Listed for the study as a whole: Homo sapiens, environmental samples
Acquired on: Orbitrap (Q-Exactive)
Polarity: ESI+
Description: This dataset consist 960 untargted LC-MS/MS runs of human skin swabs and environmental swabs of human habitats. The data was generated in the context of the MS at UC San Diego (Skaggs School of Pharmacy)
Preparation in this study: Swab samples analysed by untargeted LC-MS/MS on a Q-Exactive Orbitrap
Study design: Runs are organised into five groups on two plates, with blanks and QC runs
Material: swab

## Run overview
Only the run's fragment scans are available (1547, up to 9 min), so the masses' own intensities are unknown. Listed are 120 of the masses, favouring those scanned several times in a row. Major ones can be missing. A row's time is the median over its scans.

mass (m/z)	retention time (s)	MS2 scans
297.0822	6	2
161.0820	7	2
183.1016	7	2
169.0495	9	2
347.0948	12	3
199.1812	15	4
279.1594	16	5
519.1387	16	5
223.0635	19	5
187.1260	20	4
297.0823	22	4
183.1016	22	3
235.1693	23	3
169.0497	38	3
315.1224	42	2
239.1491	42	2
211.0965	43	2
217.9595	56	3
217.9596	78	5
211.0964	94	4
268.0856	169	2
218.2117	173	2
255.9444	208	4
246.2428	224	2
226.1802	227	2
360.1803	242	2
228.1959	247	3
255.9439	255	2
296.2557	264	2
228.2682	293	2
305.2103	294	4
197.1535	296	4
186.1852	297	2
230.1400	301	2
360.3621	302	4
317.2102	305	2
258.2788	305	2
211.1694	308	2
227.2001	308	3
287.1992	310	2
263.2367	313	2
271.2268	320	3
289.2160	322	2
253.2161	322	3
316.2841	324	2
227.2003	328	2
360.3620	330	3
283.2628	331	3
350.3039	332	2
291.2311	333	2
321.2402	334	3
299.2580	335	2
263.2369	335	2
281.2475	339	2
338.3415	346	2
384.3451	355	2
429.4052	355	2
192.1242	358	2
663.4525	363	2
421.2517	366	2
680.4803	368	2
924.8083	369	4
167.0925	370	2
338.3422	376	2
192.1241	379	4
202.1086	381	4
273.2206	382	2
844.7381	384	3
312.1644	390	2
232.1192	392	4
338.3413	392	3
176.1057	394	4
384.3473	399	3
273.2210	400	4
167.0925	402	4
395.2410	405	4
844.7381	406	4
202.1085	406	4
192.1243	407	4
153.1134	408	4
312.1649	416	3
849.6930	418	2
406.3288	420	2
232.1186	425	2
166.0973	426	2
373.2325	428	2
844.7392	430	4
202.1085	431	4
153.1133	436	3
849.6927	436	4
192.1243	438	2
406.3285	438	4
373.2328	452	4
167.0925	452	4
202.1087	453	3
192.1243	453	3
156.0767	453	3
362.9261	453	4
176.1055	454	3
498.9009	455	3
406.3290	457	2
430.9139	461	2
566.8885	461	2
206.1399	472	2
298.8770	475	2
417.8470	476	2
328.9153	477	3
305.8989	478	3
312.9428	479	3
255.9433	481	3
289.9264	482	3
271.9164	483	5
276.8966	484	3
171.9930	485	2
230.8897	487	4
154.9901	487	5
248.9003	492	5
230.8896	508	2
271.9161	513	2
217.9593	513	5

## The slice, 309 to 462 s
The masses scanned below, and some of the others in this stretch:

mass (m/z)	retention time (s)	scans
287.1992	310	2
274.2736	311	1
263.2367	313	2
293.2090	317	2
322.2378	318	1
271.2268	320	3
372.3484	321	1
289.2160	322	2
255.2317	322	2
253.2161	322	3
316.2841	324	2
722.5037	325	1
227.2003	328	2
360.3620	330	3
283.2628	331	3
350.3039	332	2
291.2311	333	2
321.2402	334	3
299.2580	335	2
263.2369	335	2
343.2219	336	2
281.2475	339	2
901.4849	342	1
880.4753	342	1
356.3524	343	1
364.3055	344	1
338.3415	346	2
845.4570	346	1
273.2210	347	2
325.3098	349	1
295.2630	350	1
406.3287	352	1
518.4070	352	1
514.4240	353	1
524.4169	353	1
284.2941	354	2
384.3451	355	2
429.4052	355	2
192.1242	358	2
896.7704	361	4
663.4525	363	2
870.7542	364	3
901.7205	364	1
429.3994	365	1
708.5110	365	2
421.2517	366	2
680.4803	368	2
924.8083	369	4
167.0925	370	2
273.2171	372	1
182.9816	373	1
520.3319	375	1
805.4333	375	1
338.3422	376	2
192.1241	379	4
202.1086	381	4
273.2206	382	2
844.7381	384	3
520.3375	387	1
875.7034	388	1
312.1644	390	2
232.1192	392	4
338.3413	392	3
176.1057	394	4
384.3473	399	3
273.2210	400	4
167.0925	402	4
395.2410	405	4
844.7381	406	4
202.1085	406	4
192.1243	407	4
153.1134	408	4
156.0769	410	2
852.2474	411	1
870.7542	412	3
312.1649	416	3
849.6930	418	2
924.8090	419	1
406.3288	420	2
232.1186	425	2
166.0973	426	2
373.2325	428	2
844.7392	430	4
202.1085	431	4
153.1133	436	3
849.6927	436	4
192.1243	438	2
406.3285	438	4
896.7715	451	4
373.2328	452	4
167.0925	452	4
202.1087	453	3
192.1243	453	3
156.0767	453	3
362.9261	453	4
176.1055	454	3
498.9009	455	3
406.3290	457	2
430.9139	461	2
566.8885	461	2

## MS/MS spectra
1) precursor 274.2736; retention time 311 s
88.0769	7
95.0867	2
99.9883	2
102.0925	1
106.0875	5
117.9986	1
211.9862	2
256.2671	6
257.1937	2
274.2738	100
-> Composition C16H36NO2+; not identified further. (p = 1.00). Likely class: Fatty Acyls.
Peaks:
95.0867: C7H11+
274.2738: C16H36NO2+ precursor

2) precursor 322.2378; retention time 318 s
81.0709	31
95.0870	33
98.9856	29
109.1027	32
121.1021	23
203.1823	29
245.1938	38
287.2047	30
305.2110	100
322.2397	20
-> Composition C19H32NO3+; not identified further. This ion alone may not settle the call. (p = 0.95).
Peaks:
81.0709: C6H9+
121.1021: C9H13+
305.2110: C19H29O3+ loss of NH3
322.2397: C19H32NO3+ precursor

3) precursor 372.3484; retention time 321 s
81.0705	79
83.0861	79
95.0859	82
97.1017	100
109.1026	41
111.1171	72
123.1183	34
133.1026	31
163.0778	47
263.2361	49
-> Composition C22H46NO3+; not identified further. (p = 1.00).
Peaks:
81.0705: C6H9+
83.0861: C6H11+
95.0859: C7H11+
97.1017: C7H13+
111.1171: C8H15+
133.1026: C10H13+

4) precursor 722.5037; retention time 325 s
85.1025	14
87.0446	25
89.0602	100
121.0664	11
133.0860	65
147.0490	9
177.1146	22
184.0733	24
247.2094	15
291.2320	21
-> Composition C37H72NO12+; not identified further. (p = 0.98). Likely class: Phenol ethers.
Peaks:
87.0446: C4H7O2+
89.0602: C4H9O2+
133.0860: C6H13O3+
177.1146: C11H15NO+•
291.2320: C19H31O2+

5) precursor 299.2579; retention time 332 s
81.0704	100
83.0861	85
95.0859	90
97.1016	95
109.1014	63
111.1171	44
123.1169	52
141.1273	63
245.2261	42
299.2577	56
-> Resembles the [M+H]+ spectrum of FA 18:2 (m/z 281.2475); the precursor differs by +H2O. Ion formula C18H35O3+. Suggests water added: a hydrated form, or a less dehydrated ion of the same compound. Treat the relationship as a lead only.
Peaks:
81.0704: C6H9+
83.0861: C6H11+
95.0859: C7H11+
97.1016: C7H13+
109.1014: C8H13+
111.1171: C8H15+
123.1169: C9H15+
141.1273: C9H17O+
245.2261: C18H29+ loss of 3 H2O
299.2577: C18H35O3+ precursor

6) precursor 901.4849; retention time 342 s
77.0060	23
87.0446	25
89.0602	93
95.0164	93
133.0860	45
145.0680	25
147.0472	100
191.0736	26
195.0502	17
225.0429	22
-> Small ions: 89.0602 C4H9O2+, 87.0446 C4H7O2+. Possible markers: 89.0602 (polyethylene glycol unit). No formula scored well. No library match.

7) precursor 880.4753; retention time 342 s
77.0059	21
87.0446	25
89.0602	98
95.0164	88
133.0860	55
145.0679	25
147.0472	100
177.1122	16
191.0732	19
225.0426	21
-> Small ions: 89.0602 C4H9O2+, 87.0446 C4H7O2+. Possible markers: 89.0602 (polyethylene glycol unit). No formula scored well. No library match.

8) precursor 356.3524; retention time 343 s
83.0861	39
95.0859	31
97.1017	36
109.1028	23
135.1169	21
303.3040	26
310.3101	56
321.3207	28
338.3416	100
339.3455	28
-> Composition C22H46NO2+; not identified further. (p = 0.99).
Peaks:
83.0861: C6H11+
95.0859: C7H11+
97.1017: C7H13+
135.1169: C10H15+
310.3101: C20H40NO+ loss of C2H6O
338.3416: C22H44NO+ loss of H2O

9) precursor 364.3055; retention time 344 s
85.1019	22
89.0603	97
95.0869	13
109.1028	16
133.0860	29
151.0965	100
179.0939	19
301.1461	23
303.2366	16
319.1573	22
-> Composition C19H42NO5+; not identified further. This ion alone may not settle the call. (p = 0.91).
Peaks:
85.1019: C6H13+
151.0965: C6H15O4+

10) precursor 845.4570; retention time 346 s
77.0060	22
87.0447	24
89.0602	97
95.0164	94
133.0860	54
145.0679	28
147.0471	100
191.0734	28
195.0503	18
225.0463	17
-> Small ions: 89.0602 C4H9O2+, 87.0447 C4H7O2+. Possible markers: 89.0602 (polyethylene glycol unit). No formula scored well. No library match.

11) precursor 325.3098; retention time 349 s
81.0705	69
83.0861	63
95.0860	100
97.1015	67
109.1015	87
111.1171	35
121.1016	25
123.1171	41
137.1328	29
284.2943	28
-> Small ions: 137.1328 C10H17+, 123.1171 C9H15+, 121.1016 C9H13+, 111.1171 C8H15+, 109.1015 C8H13+, 97.1015 C7H13+, 95.0860 C7H11+, 83.0861 C6H11+, 81.0705 C6H9+. No formula scored well. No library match.

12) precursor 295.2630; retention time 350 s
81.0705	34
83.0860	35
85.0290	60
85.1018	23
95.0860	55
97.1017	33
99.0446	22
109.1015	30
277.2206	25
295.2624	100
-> Small ions: 109.1015 C8H13+, 99.0446 C5H7O2+, 97.1017 C7H13+, 95.0860 C7H11+, 85.1018 C6H13+, 85.0290 C4H5O2+, 83.0860 C6H11+, 81.0705 C6H9+. Candidate ion formulas, none certain: C19H35O2+, score 0.49. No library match.

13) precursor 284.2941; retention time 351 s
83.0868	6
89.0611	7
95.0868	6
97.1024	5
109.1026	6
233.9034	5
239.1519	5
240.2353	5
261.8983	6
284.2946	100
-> Composition C18H38NO+; not identified further.

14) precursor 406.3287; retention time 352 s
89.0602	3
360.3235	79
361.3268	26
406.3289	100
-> Likely formula C23H45NO3 ([M+Na]+, ion C23H45NNaO3+). This ion alone may not settle the call. (p = 0.75).
Peaks:
360.3235: C22H43NNaO+ loss of CH2O2
406.3289: C23H45NNaO3+ precursor

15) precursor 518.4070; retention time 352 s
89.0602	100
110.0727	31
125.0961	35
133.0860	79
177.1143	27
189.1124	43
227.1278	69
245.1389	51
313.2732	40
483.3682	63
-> Best ion formula, uncertain: C28H56NO7+.
Peaks:
125.0961: C8H13O+
189.1124: C9H17O4+
227.1278: C12H19O4+
245.1389: C12H21O5+
483.3682: C28H51O6+ loss of H2O + NH3

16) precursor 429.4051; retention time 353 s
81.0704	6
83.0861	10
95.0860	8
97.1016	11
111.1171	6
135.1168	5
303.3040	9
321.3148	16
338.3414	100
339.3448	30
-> Small ions: 135.1168 C10H15+, 111.1171 C8H15+, 97.1016 C7H13+, 95.0860 C7H11+, 83.0861 C6H11+, 81.0704 C6H9+. No formula scored well. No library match.

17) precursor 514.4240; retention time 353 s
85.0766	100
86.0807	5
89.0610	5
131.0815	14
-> Small ions: 131.0815 C5H11N2O2+, 85.0766 C4H9N2+. No formula scored well. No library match.

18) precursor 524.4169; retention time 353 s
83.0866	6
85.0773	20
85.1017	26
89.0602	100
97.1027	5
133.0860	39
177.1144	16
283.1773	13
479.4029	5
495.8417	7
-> Small ions: 89.0602 C4H9O2+, 85.1017 C6H13+, 83.0866 C6H11+. Possible markers: 89.0602 (polyethylene glycol unit). Candidate ion formulas, none certain: C27H58NO8+, score 0.39. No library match.

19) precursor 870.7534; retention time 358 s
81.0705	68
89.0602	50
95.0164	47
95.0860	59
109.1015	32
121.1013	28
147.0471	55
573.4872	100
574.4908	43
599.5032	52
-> Level 3: TG 52:5 | C55H96O6 | [M+NH4]+. Sum composition; the individual chains are not resolved.
Peaks:
81.0705: C6H9+
95.0860: C7H11+
109.1015: C8H13+
121.1013: C9H13+
573.4872: C37H65O4+
599.5032: C39H67O4+

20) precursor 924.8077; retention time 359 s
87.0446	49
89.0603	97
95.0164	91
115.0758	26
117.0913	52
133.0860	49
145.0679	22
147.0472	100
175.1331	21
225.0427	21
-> Small ions: 115.0758 C6H11O2+, 89.0603 C4H9O2+, 87.0446 C4H7O2+. Possible markers: 89.0603 (polyethylene glycol unit). No formula scored well. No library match.

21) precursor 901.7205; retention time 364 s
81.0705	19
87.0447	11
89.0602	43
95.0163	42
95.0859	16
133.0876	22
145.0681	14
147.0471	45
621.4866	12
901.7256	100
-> Composition C57H98NaO6+; not identified further. This ion alone may not settle the call.

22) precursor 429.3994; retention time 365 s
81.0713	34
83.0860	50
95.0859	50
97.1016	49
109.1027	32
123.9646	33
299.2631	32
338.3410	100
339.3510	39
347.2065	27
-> Small ions: 97.1016 C7H13+, 95.0859 C7H11+, 83.0860 C6H11+. No formula scored well. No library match.

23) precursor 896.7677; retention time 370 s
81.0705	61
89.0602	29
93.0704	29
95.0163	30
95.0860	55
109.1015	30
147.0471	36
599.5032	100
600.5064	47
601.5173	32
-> Level 3: TG 54:6 | C57H98O6 | [M+NH4]+.
Peaks:
81.0705: C6H9+
93.0704: C7H9+
95.0860: C7H11+
109.1015: C8H13+
599.5032: C39H67O4+

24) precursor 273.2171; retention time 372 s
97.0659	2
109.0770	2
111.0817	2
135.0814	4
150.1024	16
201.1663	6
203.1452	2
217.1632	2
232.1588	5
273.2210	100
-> Small ions: 97.0659 C6H9O+. No formula scored well. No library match.

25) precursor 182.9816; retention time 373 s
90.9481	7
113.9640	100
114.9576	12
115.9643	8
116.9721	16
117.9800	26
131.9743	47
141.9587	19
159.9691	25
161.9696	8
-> Likely inorganic or metal-containing ion. (p = 0.80)

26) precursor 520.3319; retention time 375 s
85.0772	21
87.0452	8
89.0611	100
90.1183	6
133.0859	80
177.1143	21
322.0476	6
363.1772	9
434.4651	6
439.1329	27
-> Small ions: 87.0452 C4H7O2+, 85.0772 C4H9N2+. No formula scored well. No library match.

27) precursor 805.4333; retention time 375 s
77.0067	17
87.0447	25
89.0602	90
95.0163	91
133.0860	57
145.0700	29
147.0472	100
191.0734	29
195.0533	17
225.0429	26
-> Small ions: 89.0602 C4H9O2+, 87.0447 C4H7O2+. Possible markers: 89.0602 (polyethylene glycol unit). No formula scored well. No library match.

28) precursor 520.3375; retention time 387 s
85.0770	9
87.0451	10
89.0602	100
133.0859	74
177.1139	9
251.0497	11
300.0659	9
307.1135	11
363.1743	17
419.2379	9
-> Small ions: 89.0602 C4H9O2+, 87.0451 C4H7O2+, 85.0770 C4H9N2+. Possible markers: 89.0602 (polyethylene glycol unit). No formula scored well. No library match.

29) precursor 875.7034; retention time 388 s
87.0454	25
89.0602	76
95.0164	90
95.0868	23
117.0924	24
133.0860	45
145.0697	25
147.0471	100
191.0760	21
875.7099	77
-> Small ions: 89.0602 C4H9O2+. Possible markers: 89.0602 (polyethylene glycol unit). No formula scored well. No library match.

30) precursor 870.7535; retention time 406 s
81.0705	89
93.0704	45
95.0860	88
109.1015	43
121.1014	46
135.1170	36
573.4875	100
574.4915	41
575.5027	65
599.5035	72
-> Level 3: TG 52:5 | C55H96O6 | [M+NH4]+. Sum composition; the individual chains are not resolved.
Peaks:
81.0705: C6H9+
93.0704: C7H9+
95.0860: C7H11+
109.1015: C8H13+
121.1014: C9H13+
135.1170: C10H15+
573.4875: C37H65O4+
575.5027: C37H67O4+
599.5035: C39H67O4+

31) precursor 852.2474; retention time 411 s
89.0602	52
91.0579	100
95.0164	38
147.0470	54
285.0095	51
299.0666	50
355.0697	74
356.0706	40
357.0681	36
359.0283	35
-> Likely siloxane background ion. (p = 0.95)

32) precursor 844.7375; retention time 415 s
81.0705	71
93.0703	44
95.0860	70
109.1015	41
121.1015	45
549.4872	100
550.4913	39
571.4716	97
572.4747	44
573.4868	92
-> [M+NH4]+ of TG 50:4, C53H94O6 (rule-based lipid annotation). Only the total of carbons and double bonds is known.
Peaks:
81.0705: C6H9+
93.0703: C7H9+
95.0860: C7H11+
109.1015: C8H13+
121.1015: C9H13+
549.4872: C35H65O4+
571.4716: C37H63O4+

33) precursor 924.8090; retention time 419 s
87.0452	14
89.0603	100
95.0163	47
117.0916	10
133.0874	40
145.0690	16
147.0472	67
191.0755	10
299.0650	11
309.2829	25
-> Small ions: 117.0916 C6H13O2+, 89.0603 C4H9O2+, 87.0452 C4H7O2+. Possible markers: 89.0603 (polyethylene glycol unit). No formula scored well. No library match.

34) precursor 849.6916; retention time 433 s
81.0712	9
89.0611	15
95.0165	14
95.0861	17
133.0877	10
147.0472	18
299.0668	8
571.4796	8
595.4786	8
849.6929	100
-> Composition C53H94NaO6+; not identified further. This ion alone may not settle the call.

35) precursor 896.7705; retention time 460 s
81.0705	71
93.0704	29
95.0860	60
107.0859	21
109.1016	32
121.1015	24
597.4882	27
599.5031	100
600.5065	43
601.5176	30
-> [M+NH4]+ of TG 54:6, C57H98O6 (rule-based lipid annotation). Sum composition; the individual chains are not resolved.
Peaks:
81.0705: C6H9+
93.0704: C7H9+
95.0860: C7H11+
107.0859: C8H11+
109.1016: C8H13+
121.1015: C9H13+
597.4882: C39H65O4+
599.5031: C39H67O4+

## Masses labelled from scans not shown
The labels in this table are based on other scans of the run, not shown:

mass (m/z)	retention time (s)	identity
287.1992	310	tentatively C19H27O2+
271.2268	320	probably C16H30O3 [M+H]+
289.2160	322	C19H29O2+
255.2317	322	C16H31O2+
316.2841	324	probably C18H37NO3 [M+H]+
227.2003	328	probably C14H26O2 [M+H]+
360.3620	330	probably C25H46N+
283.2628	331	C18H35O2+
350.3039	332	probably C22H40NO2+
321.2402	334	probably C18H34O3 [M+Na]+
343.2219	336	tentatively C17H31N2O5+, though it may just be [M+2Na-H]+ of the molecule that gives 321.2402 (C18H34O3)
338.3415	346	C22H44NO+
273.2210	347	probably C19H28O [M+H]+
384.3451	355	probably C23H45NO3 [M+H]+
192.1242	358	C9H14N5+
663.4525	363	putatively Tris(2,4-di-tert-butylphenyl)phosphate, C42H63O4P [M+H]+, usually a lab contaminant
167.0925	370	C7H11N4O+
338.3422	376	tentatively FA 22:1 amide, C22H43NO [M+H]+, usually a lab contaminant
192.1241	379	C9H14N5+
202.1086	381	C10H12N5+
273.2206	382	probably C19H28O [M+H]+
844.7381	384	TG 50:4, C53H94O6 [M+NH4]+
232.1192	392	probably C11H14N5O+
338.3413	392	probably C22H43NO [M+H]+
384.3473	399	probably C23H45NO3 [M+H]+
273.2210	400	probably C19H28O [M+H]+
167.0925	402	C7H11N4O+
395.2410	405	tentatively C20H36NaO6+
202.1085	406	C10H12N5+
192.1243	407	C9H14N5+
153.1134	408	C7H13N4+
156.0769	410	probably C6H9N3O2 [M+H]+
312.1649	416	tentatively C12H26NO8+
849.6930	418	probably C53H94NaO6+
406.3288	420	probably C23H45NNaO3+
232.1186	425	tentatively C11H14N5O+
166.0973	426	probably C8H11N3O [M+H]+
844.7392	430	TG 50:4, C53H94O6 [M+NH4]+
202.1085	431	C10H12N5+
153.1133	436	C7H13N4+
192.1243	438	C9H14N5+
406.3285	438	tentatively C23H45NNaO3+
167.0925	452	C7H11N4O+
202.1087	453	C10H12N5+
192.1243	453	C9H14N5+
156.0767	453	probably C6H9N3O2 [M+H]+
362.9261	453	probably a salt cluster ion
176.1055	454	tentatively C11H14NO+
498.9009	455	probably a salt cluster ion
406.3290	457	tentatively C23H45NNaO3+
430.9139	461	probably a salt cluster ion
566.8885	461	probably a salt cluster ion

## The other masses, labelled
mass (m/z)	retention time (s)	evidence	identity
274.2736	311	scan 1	C16H36NO2+
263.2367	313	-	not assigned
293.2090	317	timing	probably [M+Na]+ of the molecule that gives 271.2268 (C16H30O3)
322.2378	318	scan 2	probably C19H32NO3+
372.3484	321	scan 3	C22H46NO3+
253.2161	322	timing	probably [M+H-H2O]+ of the molecule that gives 271.2268 (C16H30O3)
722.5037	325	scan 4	C37H72NO12+, in a PEG-type series, so probably a contaminant
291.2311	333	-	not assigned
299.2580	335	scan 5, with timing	probably [M+H]+ of the molecule that gives 321.2402 (C18H34O3)
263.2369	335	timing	probably [M+H-2H2O]+ of the molecule that gives 321.2402 (C18H34O3)
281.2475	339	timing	probably [M+H-H2O]+ of the molecule that gives 321.2402 (C18H34O3)
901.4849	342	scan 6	not assigned
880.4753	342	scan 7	not assigned
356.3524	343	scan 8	C22H46NO2+
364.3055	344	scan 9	probably C19H42NO5+
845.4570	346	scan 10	not assigned
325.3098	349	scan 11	not assigned
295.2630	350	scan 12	not assigned
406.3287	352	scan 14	probably C23H45NO3 [M+Na]+
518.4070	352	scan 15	tentatively C28H56NO7+
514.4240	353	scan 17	not assigned
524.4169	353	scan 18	not assigned
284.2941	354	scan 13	probably C18H38NO+
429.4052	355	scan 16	not assigned
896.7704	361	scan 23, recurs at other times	TG 54:6, C57H98O6 [M+NH4]+ (perhaps background, or a peak's tail)
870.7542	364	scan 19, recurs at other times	TG 52:5, C55H96O6 [M+NH4]+ (perhaps background, or a peak's tail)
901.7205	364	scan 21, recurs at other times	probably C57H98NaO6+ (perhaps background, or a peak's tail)
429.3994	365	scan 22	not assigned
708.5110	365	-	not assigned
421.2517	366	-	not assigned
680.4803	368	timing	probably [M+NH4]+ of the molecule that gives 663.4525 (putatively Tris(2,4-di-tert-butylphenyl)phosphate), usually a lab contaminant
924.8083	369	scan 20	not assigned
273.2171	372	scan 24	not assigned
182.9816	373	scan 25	probably an inorganic or metal-containing ion
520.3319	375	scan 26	not assigned
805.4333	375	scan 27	not assigned
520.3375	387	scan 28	not assigned
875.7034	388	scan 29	not assigned
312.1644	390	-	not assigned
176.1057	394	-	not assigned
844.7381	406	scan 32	TG 50:4, C53H94O6 [M+NH4]+
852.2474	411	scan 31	probably a siloxane background ion
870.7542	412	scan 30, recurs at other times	TG 52:5, C55H96O6 [M+NH4]+ (perhaps background, or a peak's tail)
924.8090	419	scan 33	not assigned
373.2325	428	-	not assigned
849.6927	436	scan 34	probably C53H94NaO6+
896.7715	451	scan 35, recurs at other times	TG 54:6, C57H98O6 [M+NH4]+ (perhaps background, or a peak's tail)
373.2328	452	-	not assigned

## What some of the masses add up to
- At 320 s, 3 masses probably come from one molecule, C16H30O3: 271.2268 [M+H]+, 293.2090 [M+Na]+ and 253.2161 [M+H-H2O]+.
- At 334 s, 4 masses probably come from one molecule, C18H34O3: 321.2402 [M+Na]+, 299.2580 [M+H]+, 281.2475 [M+H-H2O]+ and 263.2369 [M+H-2H2O]+.
- At 363 s, 2 masses probably come from one molecule, putatively Tris(2,4-di-tert-butylphenyl)phosphate (C42H63O4P), usually a lab contaminant: 663.4525 [M+H]+ and 680.4803 [M+NH4]+.